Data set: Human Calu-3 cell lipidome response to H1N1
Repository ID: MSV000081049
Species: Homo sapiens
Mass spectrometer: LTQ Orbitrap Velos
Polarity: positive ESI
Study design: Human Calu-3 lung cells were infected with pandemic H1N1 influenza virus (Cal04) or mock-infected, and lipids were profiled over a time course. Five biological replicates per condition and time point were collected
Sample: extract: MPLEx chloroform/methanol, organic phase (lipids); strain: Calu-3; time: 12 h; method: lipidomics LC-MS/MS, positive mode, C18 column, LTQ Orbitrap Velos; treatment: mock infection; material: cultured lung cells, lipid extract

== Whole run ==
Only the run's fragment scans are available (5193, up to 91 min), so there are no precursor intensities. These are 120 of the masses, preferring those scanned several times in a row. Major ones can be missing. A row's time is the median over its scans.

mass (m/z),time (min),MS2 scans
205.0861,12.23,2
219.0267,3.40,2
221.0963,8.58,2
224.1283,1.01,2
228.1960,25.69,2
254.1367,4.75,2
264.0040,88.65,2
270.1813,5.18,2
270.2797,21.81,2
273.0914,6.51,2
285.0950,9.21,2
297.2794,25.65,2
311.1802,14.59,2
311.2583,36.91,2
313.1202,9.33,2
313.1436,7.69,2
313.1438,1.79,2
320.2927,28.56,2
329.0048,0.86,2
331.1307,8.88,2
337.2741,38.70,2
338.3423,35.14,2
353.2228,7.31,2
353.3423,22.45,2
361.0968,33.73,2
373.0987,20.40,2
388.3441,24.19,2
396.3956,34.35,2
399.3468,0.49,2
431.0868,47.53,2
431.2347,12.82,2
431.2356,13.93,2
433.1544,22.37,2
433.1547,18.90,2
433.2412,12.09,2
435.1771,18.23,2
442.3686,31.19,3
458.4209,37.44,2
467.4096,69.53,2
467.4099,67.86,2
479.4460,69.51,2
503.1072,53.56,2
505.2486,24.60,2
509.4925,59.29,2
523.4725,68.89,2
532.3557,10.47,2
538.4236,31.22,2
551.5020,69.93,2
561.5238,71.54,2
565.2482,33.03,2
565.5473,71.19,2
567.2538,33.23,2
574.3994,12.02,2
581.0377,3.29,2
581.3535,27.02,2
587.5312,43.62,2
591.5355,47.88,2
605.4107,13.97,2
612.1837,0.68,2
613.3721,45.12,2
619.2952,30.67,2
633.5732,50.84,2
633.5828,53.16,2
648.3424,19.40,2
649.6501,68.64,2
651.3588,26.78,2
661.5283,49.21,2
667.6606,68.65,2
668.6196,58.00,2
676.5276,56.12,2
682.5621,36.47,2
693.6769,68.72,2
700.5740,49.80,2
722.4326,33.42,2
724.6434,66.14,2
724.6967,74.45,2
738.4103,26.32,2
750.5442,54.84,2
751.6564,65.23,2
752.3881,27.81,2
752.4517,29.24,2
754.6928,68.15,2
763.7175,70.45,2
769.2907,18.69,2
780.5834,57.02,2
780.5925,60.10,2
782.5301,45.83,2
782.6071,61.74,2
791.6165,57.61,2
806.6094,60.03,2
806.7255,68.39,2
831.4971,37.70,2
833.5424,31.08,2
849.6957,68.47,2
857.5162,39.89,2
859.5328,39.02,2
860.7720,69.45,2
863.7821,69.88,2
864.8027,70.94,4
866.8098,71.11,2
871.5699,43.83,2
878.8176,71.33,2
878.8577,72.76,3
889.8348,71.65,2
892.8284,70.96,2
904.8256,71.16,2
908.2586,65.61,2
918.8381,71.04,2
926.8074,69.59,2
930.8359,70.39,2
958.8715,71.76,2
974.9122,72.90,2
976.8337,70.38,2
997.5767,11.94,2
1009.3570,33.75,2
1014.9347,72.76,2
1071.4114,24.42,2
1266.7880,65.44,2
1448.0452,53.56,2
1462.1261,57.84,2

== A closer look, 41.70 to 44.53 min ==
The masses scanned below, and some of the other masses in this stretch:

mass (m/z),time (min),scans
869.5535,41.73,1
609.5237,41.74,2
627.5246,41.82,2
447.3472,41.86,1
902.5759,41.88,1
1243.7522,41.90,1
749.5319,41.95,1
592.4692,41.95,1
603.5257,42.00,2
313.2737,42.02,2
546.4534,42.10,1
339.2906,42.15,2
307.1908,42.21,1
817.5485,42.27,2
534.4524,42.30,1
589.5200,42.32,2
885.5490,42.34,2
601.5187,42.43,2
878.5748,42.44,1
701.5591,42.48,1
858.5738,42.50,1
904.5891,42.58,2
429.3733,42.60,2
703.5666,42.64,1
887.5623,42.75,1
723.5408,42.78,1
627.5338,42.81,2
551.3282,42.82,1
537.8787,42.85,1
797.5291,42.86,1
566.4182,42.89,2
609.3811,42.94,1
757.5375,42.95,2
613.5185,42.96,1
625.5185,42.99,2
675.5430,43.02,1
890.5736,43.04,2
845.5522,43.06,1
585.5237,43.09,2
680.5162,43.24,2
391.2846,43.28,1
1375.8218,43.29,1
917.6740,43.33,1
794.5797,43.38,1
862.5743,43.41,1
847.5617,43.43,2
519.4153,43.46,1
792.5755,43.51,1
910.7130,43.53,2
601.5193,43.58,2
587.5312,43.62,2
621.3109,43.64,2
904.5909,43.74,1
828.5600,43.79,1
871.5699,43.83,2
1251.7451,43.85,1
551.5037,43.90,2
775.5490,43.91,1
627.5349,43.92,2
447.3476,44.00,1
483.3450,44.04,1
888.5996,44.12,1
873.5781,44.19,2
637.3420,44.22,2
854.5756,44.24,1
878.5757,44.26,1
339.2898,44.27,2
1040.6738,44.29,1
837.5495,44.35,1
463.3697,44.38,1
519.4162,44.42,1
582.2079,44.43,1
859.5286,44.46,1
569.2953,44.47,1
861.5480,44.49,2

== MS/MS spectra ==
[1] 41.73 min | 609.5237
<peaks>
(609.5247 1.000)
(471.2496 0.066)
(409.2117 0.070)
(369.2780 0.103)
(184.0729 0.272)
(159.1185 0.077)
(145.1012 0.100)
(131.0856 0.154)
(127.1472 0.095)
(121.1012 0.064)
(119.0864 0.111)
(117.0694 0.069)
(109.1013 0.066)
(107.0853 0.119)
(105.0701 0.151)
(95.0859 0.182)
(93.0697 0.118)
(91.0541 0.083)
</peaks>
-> Small ions: 145.1012 C11H13+, 131.0856 C10H11+, 121.1012 C9H13+, 119.0864 C9H11+, 117.0694 C9H9+, 109.1013 C8H13+, 107.0853 C8H11+, 105.0701 C8H9+, 95.0859 C7H11+, 93.0697 C7H9+, 91.0541 C7H7+.

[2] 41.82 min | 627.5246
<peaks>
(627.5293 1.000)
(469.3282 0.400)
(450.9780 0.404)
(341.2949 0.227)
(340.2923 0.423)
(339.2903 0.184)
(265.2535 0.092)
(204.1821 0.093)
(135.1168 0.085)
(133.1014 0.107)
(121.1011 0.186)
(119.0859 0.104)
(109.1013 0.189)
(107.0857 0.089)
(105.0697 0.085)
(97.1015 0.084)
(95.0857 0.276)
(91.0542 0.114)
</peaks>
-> Small ions: 135.1168 C10H15+, 133.1014 C10H13+, 121.1011 C9H13+, 119.0859 C9H11+, 109.1013 C8H13+, 107.0857 C8H11+, 105.0697 C8H9+, 97.1015 C7H13+, 95.0857 C7H11+, 91.0542 C7H7+.

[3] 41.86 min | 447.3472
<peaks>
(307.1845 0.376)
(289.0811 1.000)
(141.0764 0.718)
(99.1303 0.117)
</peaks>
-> Best ion formula, uncertain: C28H47O4+. Some main peaks are unassigned, so the spectrum may be mixed.

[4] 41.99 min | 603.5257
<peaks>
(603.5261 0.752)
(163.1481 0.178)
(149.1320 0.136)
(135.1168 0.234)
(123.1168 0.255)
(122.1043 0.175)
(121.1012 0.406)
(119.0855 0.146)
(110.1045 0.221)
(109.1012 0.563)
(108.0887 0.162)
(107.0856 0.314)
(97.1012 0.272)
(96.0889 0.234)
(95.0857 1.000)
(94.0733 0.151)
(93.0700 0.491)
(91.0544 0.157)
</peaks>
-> Small ions: 163.1481 C12H19+, 149.1320 C11H17+, 135.1168 C10H15+, 123.1168 C9H15+, 121.1012 C9H13+, 119.0855 C9H11+, 109.1012 C8H13+, 107.0856 C8H11+, 97.1012 C7H13+, 95.0857 C7H11+, 93.0700 C7H9+, 91.0544 C7H7+.

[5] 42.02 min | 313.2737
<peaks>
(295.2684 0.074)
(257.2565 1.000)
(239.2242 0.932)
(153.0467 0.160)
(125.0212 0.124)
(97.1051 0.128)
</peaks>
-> C19H37O3+; most likely C19H36O3 as [M+H]+. No structure assigned. Some main peaks are unassigned, so the spectrum may be mixed.

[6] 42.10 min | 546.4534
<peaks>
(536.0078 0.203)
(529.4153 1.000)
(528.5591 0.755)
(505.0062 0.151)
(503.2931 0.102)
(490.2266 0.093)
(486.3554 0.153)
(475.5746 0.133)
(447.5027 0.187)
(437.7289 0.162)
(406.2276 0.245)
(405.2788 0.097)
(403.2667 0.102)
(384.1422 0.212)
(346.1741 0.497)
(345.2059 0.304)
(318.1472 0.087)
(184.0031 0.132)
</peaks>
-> Best ion formula, uncertain: C34H60NO4+.

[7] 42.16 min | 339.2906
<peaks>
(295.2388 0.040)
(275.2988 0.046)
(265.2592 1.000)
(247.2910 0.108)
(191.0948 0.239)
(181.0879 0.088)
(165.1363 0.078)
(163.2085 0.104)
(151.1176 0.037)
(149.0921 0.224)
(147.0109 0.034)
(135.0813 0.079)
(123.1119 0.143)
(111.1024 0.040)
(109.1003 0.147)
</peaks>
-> Composition C21H39O3+; not identified further. A better scan would help confirm this.

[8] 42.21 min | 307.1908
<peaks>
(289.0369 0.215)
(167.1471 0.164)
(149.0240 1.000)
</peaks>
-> C18H27O4+; most likely C18H26O4 as [M+H]+. No structure assigned. Confidence 0.77.
Fragment ions: 149.0240 = C8H5O3+

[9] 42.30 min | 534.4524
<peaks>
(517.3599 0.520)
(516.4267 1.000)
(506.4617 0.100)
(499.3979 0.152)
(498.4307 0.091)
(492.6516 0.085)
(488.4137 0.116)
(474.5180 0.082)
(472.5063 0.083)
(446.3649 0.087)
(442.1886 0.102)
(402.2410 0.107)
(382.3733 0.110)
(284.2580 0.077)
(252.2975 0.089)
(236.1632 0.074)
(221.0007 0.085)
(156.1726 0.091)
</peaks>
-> Best ion formula, uncertain: C33H60NO4+.

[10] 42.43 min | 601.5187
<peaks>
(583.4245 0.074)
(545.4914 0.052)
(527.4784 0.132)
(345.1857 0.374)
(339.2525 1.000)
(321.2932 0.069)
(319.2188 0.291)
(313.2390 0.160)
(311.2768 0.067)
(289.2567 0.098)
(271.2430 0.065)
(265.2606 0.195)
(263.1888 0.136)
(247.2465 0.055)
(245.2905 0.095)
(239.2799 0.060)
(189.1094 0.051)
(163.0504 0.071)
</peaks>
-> Best ion formula, uncertain: C39H69O4+. Confidence 0.64.
Fragment ions: 545.4914 = C36H65O3+; 339.2525 = C20H35O4+; 313.2390 = C18H33O4+; 271.2430 = C20H31+

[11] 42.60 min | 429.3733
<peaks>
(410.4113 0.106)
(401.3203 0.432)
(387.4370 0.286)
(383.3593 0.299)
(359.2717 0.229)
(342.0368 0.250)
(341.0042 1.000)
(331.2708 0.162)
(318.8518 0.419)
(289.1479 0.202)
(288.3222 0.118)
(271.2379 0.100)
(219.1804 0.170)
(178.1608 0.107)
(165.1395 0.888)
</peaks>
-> Composition C29H49O2+; not identified further. A better scan would help confirm this. Some main peaks are unassigned, so the spectrum may be mixed.

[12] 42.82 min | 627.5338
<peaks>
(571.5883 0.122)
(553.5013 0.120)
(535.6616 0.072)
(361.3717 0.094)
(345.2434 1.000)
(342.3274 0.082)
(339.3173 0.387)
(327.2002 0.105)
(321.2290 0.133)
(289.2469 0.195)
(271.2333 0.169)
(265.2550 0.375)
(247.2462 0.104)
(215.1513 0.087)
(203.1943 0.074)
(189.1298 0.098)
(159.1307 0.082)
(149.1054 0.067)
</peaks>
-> Composition C41H71O4+; not identified further. A better scan would help confirm this.

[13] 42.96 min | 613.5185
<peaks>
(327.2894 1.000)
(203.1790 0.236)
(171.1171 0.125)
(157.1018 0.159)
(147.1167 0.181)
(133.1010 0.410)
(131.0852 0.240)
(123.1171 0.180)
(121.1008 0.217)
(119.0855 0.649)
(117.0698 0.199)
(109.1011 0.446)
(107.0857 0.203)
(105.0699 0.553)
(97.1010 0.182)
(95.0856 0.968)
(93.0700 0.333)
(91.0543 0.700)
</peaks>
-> Best ion formula, uncertain: C40H69O4+.
Fragment ions: 327.2894 = C20H39O3+; 203.1790 = C15H23+; 171.1171 = C13H15+; 157.1018 = C12H13+; 147.1167 = C11H15+; 133.1010 = C10H13+; 131.0852 = C10H11+; 123.1171 = C9H15+; 121.1008 = C9H13+; 119.0855 = C9H11+; 117.0698 = C9H9+; 109.1011 = C8H13+; 107.0857 = C8H11+; 105.0699 = C8H9+; 97.1010 = C7H13+; 95.0856 = C7H11+; 93.0700 = C7H9+; 91.0543 = C7H7+

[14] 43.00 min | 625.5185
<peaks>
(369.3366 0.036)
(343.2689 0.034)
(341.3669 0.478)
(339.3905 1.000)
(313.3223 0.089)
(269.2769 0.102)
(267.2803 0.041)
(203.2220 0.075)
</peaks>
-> Composition C41H69O4+; not identified further. A better scan would help confirm this. Some main peaks are unassigned, so the spectrum may be mixed.

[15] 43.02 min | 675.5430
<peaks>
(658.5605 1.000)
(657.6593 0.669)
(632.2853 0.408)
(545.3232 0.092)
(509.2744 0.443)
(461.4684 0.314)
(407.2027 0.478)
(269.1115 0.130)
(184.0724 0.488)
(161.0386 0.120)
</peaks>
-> Best ion formula, uncertain: C37H76N2O6P+.

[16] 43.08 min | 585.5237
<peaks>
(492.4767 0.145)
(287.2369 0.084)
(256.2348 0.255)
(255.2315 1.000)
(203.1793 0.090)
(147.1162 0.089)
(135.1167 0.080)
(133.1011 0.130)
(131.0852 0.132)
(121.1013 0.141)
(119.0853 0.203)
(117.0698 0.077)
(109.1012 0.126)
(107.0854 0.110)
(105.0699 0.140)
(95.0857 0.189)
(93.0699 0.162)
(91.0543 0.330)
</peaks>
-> C39H69O3+; most likely C39H68O3 as [M+H]+. No structure assigned. Confidence 0.71.
Fragment ions: 287.2369 = C20H31O+; 255.2315 = C16H31O2+; 203.1793 = C15H23+; 147.1162 = C11H15+; 135.1167 = C10H15+; 133.1011 = C10H13+; 131.0852 = C10H11+; 121.1013 = C9H13+; 119.0853 = C9H11+; 117.0698 = C9H9+; 109.1012 = C8H13+; 107.0854 = C8H11+; 105.0699 = C8H9+; 95.0857 = C7H11+; 93.0699 = C7H9+; 91.0543 = C7H7+
Chance of each structure for C39H68O3 [M+H]+: 0.23 nonadecanoyl (5Z,8Z,11Z,14Z)-icosa-5,8,11,14-tetraenoate, CCCCCC=CCC=CCC=CCC=CCCCC(=O)OC(=O)CCCCCCCCCCCCCCCCCC; 0.03 CCCCCC=CCC=CCC=CCC=CCCCC(=O)OCC(=O)CCCCCCCCCCCCCCCCC (in silico); 0.74 not listed

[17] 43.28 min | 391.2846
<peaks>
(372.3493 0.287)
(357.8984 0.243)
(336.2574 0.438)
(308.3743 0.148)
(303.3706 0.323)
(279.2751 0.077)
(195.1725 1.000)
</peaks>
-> Best ion formula, uncertain: C24H39O4+. Some main peaks are unassigned, so the spectrum may be mixed.

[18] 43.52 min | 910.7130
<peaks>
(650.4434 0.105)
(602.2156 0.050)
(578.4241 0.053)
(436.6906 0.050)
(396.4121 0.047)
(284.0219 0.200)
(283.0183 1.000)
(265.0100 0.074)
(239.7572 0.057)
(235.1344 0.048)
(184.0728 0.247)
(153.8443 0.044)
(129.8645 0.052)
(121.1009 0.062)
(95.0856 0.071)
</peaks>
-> Small ions: 121.1009 C9H13+, 95.0856 C7H11+.

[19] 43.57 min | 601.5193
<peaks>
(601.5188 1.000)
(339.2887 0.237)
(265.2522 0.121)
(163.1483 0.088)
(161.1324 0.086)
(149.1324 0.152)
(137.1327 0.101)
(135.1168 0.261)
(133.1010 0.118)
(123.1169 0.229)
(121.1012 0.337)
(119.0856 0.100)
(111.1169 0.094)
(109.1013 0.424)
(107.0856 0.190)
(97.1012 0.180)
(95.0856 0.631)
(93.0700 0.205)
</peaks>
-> C39H69O4+; most likely C39H70O5 as [M+H-H2O]+. No structure assigned. Confidence 0.83.
Fragment ions: 601.5188 = C39H69O4+ precursor; 339.2887 = C21H39O3+; 265.2522 = C18H33O+; 163.1483 = C12H19+; 161.1324 = C12H17+; 149.1324 = C11H17+; 137.1327 = C10H17+; 135.1168 = C10H15+; 133.1010 = C10H13+; 123.1169 = C9H15+; 121.1012 = C9H13+; 119.0856 = C9H11+; 111.1169 = C8H15+; 109.1013 = C8H13+; 107.0856 = C8H11+; 97.1012 = C7H13+; 95.0856 = C7H11+; 93.0700 = C7H9+

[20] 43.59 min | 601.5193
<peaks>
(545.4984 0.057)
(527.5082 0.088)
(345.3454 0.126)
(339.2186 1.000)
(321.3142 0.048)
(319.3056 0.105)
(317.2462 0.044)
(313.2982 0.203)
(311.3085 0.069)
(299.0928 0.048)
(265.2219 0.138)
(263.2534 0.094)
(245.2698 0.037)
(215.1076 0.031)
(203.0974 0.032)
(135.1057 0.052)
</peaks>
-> Best ion formula, uncertain: C39H69O4+. Some main peaks are unassigned, so the spectrum may be mixed.

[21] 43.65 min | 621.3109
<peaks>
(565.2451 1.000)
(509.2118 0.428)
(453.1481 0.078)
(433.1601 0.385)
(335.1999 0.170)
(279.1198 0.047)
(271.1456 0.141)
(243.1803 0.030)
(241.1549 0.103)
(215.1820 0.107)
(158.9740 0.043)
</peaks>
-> Composition C33H51O7P2+; not identified further. A better scan would help confirm this.

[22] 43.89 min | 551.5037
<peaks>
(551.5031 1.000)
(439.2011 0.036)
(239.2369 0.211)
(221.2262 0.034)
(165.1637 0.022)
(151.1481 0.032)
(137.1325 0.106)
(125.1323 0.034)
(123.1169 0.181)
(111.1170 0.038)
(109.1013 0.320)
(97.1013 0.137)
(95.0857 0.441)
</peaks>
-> Composition C35H67O4+; not identified further. Confidence 1.00.
Fragment ions: 551.5031 = C35H67O4+ precursor; 239.2369 = C16H31O+; 221.2262 = C16H29+; 165.1637 = C12H21+; 151.1481 = C11H19+; 137.1325 = C10H17+; 125.1323 = C9H17+; 123.1169 = C9H15+; 111.1170 = C8H15+; 109.1013 = C8H13+; 97.1013 = C7H13+; 95.0857 = C7H11+

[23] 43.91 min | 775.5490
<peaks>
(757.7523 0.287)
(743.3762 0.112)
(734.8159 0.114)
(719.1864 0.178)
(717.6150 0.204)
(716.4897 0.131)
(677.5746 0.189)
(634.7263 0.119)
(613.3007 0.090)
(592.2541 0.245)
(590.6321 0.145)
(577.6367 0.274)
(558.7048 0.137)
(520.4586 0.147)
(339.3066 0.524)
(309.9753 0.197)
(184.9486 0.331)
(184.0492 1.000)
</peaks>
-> Best ion formula, uncertain: C42H80O10P+.

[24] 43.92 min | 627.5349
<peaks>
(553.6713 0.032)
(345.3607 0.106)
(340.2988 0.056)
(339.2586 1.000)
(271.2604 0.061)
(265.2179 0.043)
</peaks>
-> Composition C41H71O4+; not identified further. A better scan would help confirm this. Some main peaks are unassigned, so the spectrum may be mixed.

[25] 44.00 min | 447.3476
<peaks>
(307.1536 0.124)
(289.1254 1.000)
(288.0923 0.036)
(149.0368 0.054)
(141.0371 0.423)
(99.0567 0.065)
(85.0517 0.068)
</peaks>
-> Best ion formula, uncertain: C28H47O4+. A better scan would help confirm this. Some main peaks are unassigned, so the spectrum may be mixed.

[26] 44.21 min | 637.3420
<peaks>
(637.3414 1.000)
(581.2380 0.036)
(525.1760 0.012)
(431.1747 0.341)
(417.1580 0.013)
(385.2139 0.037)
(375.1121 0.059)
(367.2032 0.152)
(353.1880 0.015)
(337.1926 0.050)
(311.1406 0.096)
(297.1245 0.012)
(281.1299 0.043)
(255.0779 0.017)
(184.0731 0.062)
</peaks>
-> Tentative formulas, best first: C34H55O7P2+, score 0.39.

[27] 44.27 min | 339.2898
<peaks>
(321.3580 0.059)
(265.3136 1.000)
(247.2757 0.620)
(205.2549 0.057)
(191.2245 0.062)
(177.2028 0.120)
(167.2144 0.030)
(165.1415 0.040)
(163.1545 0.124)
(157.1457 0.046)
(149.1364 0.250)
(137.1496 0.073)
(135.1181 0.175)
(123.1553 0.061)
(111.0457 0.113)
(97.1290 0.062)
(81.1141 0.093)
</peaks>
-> Composition C21H39O3+; not identified further. A better scan would help confirm this.

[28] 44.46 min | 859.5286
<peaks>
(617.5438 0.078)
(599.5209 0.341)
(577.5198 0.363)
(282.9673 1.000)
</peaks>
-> Best ion formula, uncertain: C43H81NaO13P+. A better scan would help confirm this.

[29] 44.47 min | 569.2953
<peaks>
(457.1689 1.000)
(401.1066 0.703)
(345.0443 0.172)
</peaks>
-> Tentative formulas, best first: C29H45O11+, score 0.68. If right, neutral C29H44O11, [M+H]+. Assuming C29H45O11+: fragments: 457.1689 C21H29O11+, 401.1066 C17H21O11+, 345.0443 C13H13O11+.

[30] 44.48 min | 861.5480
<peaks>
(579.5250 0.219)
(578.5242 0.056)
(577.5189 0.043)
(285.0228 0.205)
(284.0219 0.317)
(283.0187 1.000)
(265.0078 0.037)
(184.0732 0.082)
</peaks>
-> A weak lead: PI 34:0, C43H83O13P, [M+Na]+. Confidence 0.50.
Fragment ions: 283.0187 = C6H13NaO9P+

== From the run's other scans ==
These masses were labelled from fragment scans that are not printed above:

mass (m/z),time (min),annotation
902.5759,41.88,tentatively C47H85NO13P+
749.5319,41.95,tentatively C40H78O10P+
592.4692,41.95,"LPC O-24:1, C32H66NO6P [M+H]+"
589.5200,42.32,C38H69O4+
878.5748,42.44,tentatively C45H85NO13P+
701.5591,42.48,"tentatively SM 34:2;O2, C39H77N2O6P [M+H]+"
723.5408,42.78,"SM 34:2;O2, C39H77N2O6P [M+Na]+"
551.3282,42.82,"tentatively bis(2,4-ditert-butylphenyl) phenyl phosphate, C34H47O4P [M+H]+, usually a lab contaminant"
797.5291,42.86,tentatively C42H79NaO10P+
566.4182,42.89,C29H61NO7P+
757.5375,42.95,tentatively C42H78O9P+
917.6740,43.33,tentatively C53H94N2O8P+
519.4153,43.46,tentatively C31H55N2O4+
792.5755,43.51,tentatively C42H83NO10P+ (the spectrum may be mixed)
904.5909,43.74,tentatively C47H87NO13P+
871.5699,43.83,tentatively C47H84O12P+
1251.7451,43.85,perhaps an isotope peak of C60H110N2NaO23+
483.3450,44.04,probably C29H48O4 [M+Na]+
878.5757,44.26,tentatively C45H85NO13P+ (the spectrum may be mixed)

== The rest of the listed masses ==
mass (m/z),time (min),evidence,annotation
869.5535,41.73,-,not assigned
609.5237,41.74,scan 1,not assigned
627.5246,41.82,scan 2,not assigned
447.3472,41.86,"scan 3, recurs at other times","tentatively C28H47O4+ (the spectrum may be mixed) (perhaps background, or a peak's tail)"
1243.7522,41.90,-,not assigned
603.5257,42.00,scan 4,not assigned
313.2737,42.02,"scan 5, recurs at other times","probably C19H36O3 [M+H]+ (the spectrum may be mixed) (perhaps background, or a peak's tail)"
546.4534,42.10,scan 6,tentatively C34H60NO4+
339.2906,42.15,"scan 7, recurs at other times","probably C21H39O3+ (perhaps background, or a peak's tail)"
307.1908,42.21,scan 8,probably C18H26O4 [M+H]+
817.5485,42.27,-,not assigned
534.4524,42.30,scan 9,tentatively C33H60NO4+
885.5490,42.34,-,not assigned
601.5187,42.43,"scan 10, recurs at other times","tentatively C39H69O4+ (perhaps background, or a peak's tail)"
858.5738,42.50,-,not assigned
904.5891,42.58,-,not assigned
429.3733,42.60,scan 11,probably C29H49O2+ (the spectrum may be mixed)
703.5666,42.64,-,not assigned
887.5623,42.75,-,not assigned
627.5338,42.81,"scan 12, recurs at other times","probably C41H71O4+ (perhaps background, or a peak's tail)"
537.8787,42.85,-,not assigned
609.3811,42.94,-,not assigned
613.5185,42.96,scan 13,tentatively C40H69O4+
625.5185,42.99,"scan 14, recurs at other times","probably C41H69O4+ (the spectrum may be mixed) (perhaps background, or a peak's tail)"
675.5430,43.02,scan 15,tentatively C37H76N2O6P+
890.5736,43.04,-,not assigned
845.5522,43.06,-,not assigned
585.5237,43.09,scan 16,probably C39H68O3 [M+H]+
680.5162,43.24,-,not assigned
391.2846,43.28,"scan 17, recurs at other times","tentatively C24H39O4+ (the spectrum may be mixed) (perhaps background, or a peak's tail)"
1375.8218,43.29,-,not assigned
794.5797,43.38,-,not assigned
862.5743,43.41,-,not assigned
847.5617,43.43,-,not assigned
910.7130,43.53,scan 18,not assigned
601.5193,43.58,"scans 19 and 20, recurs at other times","probably C39H70O5 [M+H-H2O]+ (perhaps background, or a peak's tail)"
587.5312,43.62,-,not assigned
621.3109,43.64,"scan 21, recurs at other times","probably C33H51O7P2+ (perhaps background, or a peak's tail)"
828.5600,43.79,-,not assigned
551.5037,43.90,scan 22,C35H67O4+
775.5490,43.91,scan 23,tentatively C42H80O10P+
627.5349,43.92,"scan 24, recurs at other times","probably C41H71O4+ (the spectrum may be mixed) (perhaps background, or a peak's tail)"
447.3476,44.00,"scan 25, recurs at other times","tentatively C28H47O4+ (the spectrum may be mixed) (perhaps background, or a peak's tail)"
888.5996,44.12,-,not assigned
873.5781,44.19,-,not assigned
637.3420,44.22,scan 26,not assigned
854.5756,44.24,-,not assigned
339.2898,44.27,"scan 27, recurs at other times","probably C21H39O3+ (perhaps background, or a peak's tail)"
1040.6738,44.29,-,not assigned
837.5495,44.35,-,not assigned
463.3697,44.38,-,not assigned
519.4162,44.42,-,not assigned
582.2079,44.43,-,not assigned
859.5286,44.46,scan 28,tentatively C43H81NaO13P+
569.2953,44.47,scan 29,not assigned
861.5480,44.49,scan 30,"tentatively PI 34:0, C43H83O13P [M+Na]+"